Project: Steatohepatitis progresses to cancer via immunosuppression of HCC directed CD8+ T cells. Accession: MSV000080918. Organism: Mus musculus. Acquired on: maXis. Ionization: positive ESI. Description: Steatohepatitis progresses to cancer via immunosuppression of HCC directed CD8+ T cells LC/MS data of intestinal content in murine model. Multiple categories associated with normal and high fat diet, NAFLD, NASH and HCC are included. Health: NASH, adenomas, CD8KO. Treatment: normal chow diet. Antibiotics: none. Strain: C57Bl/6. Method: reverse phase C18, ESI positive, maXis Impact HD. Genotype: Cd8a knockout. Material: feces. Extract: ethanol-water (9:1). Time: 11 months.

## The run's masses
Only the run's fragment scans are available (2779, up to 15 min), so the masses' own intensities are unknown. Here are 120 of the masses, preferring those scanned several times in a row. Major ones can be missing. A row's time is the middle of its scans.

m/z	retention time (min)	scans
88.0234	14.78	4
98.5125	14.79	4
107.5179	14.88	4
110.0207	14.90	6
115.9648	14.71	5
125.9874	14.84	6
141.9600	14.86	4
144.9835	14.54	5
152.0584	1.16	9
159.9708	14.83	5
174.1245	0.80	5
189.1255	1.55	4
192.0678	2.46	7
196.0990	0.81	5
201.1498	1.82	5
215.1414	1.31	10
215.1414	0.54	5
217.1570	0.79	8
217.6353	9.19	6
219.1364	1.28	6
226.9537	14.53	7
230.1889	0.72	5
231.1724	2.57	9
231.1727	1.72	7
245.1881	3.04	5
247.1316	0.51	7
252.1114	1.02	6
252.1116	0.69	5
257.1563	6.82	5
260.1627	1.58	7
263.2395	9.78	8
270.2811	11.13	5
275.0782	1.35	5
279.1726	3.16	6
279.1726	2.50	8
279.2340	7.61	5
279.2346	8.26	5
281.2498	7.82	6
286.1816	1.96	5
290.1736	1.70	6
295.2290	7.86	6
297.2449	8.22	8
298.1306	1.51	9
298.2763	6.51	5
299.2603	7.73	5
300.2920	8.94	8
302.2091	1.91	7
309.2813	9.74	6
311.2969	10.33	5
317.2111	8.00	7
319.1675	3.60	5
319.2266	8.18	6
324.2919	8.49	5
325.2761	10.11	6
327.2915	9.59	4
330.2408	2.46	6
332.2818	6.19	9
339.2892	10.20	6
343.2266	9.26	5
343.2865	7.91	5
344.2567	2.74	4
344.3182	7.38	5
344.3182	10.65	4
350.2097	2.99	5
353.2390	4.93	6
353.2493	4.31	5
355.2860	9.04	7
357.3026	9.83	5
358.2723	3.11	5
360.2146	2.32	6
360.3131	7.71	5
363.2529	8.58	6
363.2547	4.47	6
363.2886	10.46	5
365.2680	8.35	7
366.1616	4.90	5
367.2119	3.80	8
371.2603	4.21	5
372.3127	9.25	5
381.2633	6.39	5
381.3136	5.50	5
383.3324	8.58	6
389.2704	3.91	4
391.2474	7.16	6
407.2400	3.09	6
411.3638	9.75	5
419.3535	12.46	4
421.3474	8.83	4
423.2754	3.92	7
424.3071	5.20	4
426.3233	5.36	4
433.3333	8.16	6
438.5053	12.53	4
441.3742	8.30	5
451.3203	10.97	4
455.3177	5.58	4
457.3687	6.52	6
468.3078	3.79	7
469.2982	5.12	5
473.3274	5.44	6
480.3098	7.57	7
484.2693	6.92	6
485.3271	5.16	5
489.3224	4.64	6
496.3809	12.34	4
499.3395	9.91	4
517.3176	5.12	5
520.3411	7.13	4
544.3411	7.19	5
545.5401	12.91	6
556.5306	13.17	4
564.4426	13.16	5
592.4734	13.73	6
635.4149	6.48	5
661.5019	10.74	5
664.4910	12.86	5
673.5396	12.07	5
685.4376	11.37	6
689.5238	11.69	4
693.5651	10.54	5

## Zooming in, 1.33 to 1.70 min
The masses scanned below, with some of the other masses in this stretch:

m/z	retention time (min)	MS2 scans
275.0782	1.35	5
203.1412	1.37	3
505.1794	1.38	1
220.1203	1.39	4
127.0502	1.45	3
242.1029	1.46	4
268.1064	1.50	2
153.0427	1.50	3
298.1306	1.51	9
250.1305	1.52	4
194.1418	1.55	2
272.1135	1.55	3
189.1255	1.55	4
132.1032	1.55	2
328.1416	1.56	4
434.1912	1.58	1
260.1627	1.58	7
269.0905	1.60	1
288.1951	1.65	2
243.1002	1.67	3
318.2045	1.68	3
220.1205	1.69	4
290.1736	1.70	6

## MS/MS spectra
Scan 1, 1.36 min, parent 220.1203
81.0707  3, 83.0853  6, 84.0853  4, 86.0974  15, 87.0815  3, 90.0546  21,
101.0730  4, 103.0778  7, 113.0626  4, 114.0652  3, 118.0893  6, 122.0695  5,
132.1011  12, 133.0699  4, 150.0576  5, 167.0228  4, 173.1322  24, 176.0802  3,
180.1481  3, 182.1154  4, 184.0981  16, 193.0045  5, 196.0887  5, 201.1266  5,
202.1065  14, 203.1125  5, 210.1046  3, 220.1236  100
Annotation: Low-mass fragments fit 86.0974 C5H12N+, 83.0853 C6H11+, 81.0707 C6H9+. Commonly read as 86.0974 (leucine or isoleucine immonium), though other structures fit.

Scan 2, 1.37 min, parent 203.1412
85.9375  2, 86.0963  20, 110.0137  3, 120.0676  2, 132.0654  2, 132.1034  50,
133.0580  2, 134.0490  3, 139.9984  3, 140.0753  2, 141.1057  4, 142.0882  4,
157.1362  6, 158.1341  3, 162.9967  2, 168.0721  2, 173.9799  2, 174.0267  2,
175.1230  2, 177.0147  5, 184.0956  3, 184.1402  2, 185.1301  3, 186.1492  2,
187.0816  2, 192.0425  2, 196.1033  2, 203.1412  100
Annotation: Ion C9H19N2O3+, likely [M+H]+ of C9H18N2O3; structure open. Likely class: Carboxylic acids and derivatives.
Fragment ions:
- 203.1412 C9H19N2O3+ precursor
- 185.1301 C9H17N2O2+ (loss of H2O)
- 142.0882 C7H12NO2+ (loss of C2H7NO)
- 132.1034 C6H14NO2+ (loss of C3H5NO)
- 86.0963 C5H12N+ (loss of C4H7NO3)
Structure candidates for C9H18N2O3 [M+H]+, most likely first:
- Ala-Leu, CC(C)CC(NC(=O)C(C)N)C(=O)O (0.27)
- Ala-Ile, CCC(C)C(NC(=O)C(C)N)C(=O)O (0.12)
- not listed (0.61)

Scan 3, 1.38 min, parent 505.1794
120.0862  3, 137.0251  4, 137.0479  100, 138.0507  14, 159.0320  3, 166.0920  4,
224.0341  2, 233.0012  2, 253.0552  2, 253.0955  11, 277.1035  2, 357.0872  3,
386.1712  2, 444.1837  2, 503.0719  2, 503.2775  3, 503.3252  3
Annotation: Ion formula C20H25N8O8+; adduct and structure open.

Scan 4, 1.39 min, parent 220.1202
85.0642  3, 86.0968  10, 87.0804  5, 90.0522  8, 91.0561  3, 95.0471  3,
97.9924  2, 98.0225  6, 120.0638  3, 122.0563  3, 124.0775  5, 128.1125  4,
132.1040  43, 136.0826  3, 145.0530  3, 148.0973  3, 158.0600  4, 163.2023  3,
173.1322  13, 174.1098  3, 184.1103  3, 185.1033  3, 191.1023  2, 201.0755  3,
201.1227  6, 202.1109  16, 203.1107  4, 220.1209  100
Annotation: Best ion formula, uncertain: C9H18NO5+.

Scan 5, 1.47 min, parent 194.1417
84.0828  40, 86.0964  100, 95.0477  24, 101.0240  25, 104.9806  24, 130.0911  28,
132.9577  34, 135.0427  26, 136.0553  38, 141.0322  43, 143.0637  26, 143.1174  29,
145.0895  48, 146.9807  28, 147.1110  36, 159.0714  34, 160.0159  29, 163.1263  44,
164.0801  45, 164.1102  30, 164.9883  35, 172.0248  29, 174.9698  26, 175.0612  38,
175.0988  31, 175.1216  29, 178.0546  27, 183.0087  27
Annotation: Low-mass fragments fit 86.0964 C5H12N+. Commonly read as 86.0964 (leucine or isoleucine immonium), though other structures fit.

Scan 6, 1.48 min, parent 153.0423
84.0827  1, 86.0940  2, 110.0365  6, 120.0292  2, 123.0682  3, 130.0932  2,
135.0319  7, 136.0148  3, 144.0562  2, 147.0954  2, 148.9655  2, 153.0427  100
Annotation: Ion C5H5N4O2+, likely [M+H]+ of C5H4N4O2; structure open.
Fragment ions:
- 153.0427 C5H5N4O2+ precursor
- 135.0319 C5H3N4O+ (loss of H2O)
- 110.0365 C4H4N3O+ (loss of HNCO)
Structure candidates for C5H4N4O2 [M+H]+, most likely first:
- Oxypurinol, O=c1nc2[nH][nH]cc-2c(=O)[nH]1 (0.31)
- not listed (0.69)

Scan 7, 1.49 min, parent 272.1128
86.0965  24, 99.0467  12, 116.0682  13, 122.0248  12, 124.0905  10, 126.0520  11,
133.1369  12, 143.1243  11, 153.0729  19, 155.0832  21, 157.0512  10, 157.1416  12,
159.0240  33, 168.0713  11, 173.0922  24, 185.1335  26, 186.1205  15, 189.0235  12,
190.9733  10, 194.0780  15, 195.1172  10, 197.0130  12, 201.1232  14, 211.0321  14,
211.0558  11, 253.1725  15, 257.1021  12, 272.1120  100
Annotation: Best ion formula, uncertain: C10H19NNaO6+. This ion alone may not settle the call.

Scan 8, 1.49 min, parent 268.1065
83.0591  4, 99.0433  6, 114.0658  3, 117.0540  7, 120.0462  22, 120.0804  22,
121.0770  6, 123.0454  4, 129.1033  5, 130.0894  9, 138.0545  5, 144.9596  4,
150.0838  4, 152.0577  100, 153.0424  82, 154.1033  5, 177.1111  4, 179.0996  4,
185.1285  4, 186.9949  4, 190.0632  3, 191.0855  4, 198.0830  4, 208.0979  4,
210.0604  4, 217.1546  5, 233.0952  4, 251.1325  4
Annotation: Ion C10H14N5O4+, likely [M+H]+ of C10H13N5O4; structure open.
Fragment ions:
- 153.0424 C5H5N4O2+ (loss of C5H9NO2)
- 152.0577 C5H6N5O+ (loss of C5H8O3)
- 121.0770 C7H9N2+ (loss of C3H5N3O4)
- 120.0804 C8H10N+ (loss of C2H4N4O4)
- 120.0462 C7H6NO+ (loss of C3H8N4O3)

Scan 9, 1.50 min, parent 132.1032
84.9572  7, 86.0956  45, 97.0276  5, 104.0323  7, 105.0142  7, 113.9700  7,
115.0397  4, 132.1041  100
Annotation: Best ion formula, uncertain: C6H14NO2+. This scan alone may not settle the call.

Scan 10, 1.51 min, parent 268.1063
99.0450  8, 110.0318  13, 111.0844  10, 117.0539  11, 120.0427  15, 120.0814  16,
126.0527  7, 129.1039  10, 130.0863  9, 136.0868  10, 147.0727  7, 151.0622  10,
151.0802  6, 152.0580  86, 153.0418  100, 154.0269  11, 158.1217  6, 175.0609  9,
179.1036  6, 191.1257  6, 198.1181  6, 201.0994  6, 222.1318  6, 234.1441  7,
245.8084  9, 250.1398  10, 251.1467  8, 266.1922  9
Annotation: Ion C10H14N5O4+, likely [M+H]+ of C10H13N5O4; structure open.
Fragment ions:
- 201.0994 C7H13N4O3+ (loss of C3HNO)
- 153.0418 C5H5N4O2+ (loss of C5H9NO2)
- 152.0580 C5H6N5O+ (loss of C5H8O3)
- 151.0622 C6H7N4O+ (loss of C4H7NO3)
- 136.0868 C7H10N3+ (loss of C3H4N2O4)
- 130.0863 C6H12NO2+ (loss of C4H2N4O2)
- 120.0814 C8H10N+ (loss of C2H4N4O4)
- 99.0450 C5H7O2+ (loss of C5H7N5O2)

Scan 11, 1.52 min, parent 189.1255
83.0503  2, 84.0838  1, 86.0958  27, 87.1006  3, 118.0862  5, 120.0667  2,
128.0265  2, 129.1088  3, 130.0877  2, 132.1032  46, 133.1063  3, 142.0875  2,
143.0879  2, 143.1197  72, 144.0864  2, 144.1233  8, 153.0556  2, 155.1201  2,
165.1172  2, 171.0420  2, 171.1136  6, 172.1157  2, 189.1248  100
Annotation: Ion C8H17N2O3+, likely [M+H]+ of C8H16N2O3; structure open. Likely class: Carboxylic acids and derivatives.
Fragment ions:
- 189.1248 C8H17N2O3+ precursor
- 171.1136 C8H15N2O2+ (loss of H2O)
- 143.1197 C7H15N2O+ (loss of CH2O2)
- 132.1032 C6H14NO2+ (loss of C2H3NO)
- 118.0862 C5H12NO2+ (loss of C3H5NO)
- 86.0958 C5H12N+ (loss of C3H5NO3)
Structure candidates for C8H16N2O3 [M+H]+, most likely first:
- Gly-Ile, CCC(C)C(NC(=O)CN)C(=O)O (0.17)
- not listed (0.83)

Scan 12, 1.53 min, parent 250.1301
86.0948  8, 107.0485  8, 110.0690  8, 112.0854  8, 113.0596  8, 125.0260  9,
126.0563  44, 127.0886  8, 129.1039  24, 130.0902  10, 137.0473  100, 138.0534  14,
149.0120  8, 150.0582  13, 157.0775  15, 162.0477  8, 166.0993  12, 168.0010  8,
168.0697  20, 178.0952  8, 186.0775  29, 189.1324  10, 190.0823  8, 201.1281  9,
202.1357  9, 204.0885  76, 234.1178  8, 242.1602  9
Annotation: Tentatively CCOC1OC(CO)C(O)C(O)C1NC(C)=O (C10H19NO6, [M+H]+). This scan alone may not settle the call.
Fragment ions:
- 204.0885 C8H14NO5+ (loss of C2H6O)
- 186.0775 C8H12NO4+
- 126.0563 C6H8NO2+
- 113.0596 C6H9O2+ (loss of C4H11NO4)
- 107.0485 C7H7O+
Structure candidates for C10H19NO6 [M+H]+, most likely first:
- CCOC1OC(CO)C(O)C(O)C1NC(C)=O (0.55)
- not listed (0.45)

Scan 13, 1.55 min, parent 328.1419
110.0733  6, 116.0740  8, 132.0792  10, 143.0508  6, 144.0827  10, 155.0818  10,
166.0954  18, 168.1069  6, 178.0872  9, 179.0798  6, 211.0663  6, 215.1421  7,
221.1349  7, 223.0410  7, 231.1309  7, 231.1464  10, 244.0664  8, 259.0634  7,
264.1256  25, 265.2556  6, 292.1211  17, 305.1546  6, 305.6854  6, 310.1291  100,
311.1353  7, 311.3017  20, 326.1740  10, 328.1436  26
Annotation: Ion C15H22NO7+, likely [M+H]+ of C15H21NO7; structure open. This scan alone may not settle the call.
Fragment ions:
- 328.1436 C15H22NO7+ precursor
- 310.1291 C15H20NO6+ (loss of H2O)
- 292.1211 C15H18NO5+ (loss of 2 H2O)
- 264.1256 C14H18NO4+ (loss of CH2O2 + H2O)
- 178.0872 C10H12NO2+ (loss of C5H10O5)
- 144.0827 C10H10N+ (loss of C5H12O7)
- 143.0508 C10H7O+

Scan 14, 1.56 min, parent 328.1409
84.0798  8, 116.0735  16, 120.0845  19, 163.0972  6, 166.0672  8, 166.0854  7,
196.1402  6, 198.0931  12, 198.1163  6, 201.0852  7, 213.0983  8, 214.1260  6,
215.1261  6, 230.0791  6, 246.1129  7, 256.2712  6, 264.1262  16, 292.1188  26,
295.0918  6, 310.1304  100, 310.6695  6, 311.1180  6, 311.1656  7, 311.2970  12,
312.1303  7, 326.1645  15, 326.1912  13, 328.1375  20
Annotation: Ion C15H22NO7+, likely [M+H]+ of C15H21NO7; structure open.
Fragment ions:
- 328.1375 C15H22NO7+ precursor
- 310.1304 C15H20NO6+ (loss of H2O)
- 292.1188 C15H18NO5+ (loss of 2 H2O)
- 264.1262 C14H18NO4+ (loss of CH2O2 + H2O)
- 246.1129 C14H16NO3+
- 213.0983 C7H17O7+ (loss of C8H5N)
- 198.0931 C13H12NO+
- 166.0672 C12H8N+
- 163.0972 C7H15O4+ (loss of C8H7NO3)

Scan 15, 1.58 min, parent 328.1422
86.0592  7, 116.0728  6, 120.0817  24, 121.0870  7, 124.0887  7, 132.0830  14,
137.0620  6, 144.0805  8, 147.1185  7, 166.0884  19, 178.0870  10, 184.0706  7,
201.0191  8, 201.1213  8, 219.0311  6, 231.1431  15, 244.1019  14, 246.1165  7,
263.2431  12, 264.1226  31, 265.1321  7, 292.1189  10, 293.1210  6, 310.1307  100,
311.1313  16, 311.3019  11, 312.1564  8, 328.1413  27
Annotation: Ion C15H22NO7+, likely [M+H]+ of C15H21NO7; structure open.
Fragment ions:
- 328.1413 C15H22NO7+ precursor
- 310.1307 C15H20NO6+ (loss of H2O)
- 292.1189 C15H18NO5+ (loss of 2 H2O)
- 264.1226 C14H18NO4+ (loss of CH2O2 + H2O)
- 178.0870 C10H12NO2+ (loss of C5H10O5)
- 166.0884 C9H12NO2+ (loss of C6H10O5)
- 147.1185 C11H15+ (loss of C4H7NO7)
- 144.0805 C10H10N+ (loss of C5H12O7)
- 120.0817 C8H10N+
- 86.0592 C4H8NO+
Structure candidates for C15H21NO7 [M+H]+, most likely first:
- O=CC(NC(Cc1ccccc1)C(=O)O)C(O)C(O)C(O)CO (0.14)
- not listed (0.86)

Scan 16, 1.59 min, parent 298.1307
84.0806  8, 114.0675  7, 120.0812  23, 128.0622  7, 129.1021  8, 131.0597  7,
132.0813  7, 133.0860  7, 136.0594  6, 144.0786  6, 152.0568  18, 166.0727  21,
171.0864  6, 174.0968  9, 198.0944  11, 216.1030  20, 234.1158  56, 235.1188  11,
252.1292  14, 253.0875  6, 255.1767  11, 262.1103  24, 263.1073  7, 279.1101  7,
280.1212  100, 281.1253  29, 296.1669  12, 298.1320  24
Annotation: Best ion formula, uncertain: C14H20NO6+.
Fragment ions:
- 298.1320 C14H20NO6+ precursor
- 280.1212 C14H18NO5+ (loss of H2O)
- 262.1103 C14H16NO4+ (loss of 2 H2O)
- 216.1030 C13H14NO2+
- 166.0727 C5H12NO5+ (loss of C9H8O)
- 152.0568 C4H10NO5+ (loss of C10H10O)
- 133.0860 C6H13O3+ (loss of C8H7NO3)
- 132.0813 C9H10N+ (loss of C5H10O6)
- 120.0812 C8H10N+ (loss of C6H10O6)
- 84.0806 C5H10N+

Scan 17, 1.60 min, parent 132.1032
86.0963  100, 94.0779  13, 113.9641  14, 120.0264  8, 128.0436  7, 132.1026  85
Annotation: Ion formula C6H14NO2+; adduct and structure open. Likely class: Carboxylic acids and derivatives. May be an in-source fragment.
Fragment ions:
- 132.1026 C6H14NO2+ precursor
- 86.0963 C5H12N+ (loss of CH2O2)

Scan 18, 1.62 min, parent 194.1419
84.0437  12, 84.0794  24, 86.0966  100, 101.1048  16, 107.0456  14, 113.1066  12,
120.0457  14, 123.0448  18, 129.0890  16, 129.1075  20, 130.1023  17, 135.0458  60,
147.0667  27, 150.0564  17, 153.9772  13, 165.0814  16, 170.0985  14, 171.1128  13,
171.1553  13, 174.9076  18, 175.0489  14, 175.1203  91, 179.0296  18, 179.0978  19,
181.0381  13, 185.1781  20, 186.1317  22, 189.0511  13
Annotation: Low-mass fragments fit 86.0966 C5H12N+. Commonly read as 86.0966 (leucine or isoleucine immonium), though other structures fit.

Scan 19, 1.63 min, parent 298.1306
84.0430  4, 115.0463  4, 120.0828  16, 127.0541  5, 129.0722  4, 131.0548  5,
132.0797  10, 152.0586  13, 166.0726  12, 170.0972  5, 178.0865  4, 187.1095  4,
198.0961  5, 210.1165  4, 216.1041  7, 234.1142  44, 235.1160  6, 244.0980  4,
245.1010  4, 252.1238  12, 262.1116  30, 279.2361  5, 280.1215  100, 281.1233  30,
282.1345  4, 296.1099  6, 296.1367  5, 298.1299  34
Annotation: Ion C14H20NO6+, likely [M+H]+ of C14H19NO6; structure open. Likely class: Carboxylic acids and derivatives.
Fragment ions:
- 298.1299 C14H20NO6+ precursor
- 280.1215 C14H18NO5+ (loss of H2O)
- 252.1238 C13H18NO4+ (loss of CH2O2)
- 234.1142 C13H16NO3+ (loss of CH2O2 + H2O)
- 216.1041 C13H14NO2+
- 178.0865 C10H12NO2+ (loss of C4H8O4)
- 170.0972 C12H12N+
- 166.0726 C5H12NO5+ (loss of C9H8O)
- 127.0541 C10H7+
Structure candidates for C14H19NO6 [M+H]+, most likely first:
- O=C(O)C(Cc1ccccc1)NCC(=O)C(O)C(O)CO (0.14)
- not listed (0.86)

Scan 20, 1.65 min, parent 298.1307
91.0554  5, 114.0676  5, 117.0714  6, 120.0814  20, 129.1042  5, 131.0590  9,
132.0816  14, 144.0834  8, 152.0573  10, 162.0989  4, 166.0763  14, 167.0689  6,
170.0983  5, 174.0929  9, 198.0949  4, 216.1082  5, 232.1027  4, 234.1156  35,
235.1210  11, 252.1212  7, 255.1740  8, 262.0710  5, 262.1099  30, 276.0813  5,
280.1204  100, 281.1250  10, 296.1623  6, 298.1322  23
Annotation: Ion C14H20NO6+, likely [M+H]+ of C14H19NO6; structure open. Likely class: Carboxylic acids and derivatives.
Fragment ions:
- 298.1322 C14H20NO6+ precursor
- 280.1204 C14H18NO5+ (loss of H2O)
- 262.1099 C14H16NO4+ (loss of 2 H2O)
- 234.1156 C13H16NO3+ (loss of CH2O2 + H2O)
- 174.0929 C11H12NO+ (loss of C3H8O5)
- 170.0983 C12H12N+
- 152.0573 C4H10NO5+ (loss of C10H10O)
- 132.0816 C9H10N+ (loss of C5H10O6)
- 120.0814 C8H10N+ (loss of C6H10O6)
- 117.0714 C9H9+ (loss of C5H11NO6)
- 91.0554 C7H7+
Structure candidates for C14H19NO6 [M+H]+, most likely first:
- O=C(O)C(Cc1ccccc1)NCC1(O)OCC(O)C1O (0.24)
- O=C(O)C(Cc1ccccc1)NCC(=O)C(O)C(O)CO (0.19)
- not listed (0.57)

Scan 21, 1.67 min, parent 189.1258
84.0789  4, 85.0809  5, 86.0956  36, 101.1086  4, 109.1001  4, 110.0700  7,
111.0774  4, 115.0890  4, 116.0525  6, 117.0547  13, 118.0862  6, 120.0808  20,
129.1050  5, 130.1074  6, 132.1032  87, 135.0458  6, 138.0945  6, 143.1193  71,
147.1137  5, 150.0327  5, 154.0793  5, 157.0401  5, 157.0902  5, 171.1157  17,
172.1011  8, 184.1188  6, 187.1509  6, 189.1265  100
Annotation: Mass differences fit H2O to 171.1157. Low-mass fragments fit 101.1086 C5H13N2+.

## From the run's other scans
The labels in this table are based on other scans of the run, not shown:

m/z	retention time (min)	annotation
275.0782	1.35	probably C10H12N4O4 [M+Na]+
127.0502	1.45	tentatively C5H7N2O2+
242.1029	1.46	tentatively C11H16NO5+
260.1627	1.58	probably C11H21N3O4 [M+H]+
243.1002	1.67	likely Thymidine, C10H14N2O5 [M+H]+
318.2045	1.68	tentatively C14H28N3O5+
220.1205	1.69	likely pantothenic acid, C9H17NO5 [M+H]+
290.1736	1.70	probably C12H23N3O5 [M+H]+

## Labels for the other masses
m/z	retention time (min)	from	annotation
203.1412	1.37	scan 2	probably C9H18N2O3 [M+H]+
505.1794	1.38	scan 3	C20H25N8O8+
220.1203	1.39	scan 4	tentatively C9H18NO5+
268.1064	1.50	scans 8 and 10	probably C10H13N5O4 [M+H]+
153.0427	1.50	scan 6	probably C5H4N4O2 [M+H]+
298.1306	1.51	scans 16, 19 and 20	probably C14H19NO6 [M+H]+
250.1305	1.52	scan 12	tentatively CCOC1OC(CO)C(O)C(O)C1NC(C)=O, C10H19NO6 [M+H]+
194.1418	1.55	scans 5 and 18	unassigned
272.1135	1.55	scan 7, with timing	probably [M+Na]+ of the molecule that gives 250.1305 (tentatively CCOC1OC(CO)C(O)C(O)C1NC(C)=O)
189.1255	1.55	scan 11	probably C8H16N2O3 [M+H]+
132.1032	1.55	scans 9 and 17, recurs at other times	tentatively C6H14NO2+ (perhaps background, or a peak's tail)
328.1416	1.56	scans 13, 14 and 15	probably C15H21NO7 [M+H]+
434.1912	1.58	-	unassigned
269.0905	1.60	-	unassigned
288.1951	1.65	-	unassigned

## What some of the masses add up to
- At 1.52 min, 2 masses probably come from one molecule, tentatively CCOC1OC(CO)C(O)C(O)C1NC(C)=O (C10H19NO6): 250.1305 [M+H]+ and 272.1135 [M+Na]+.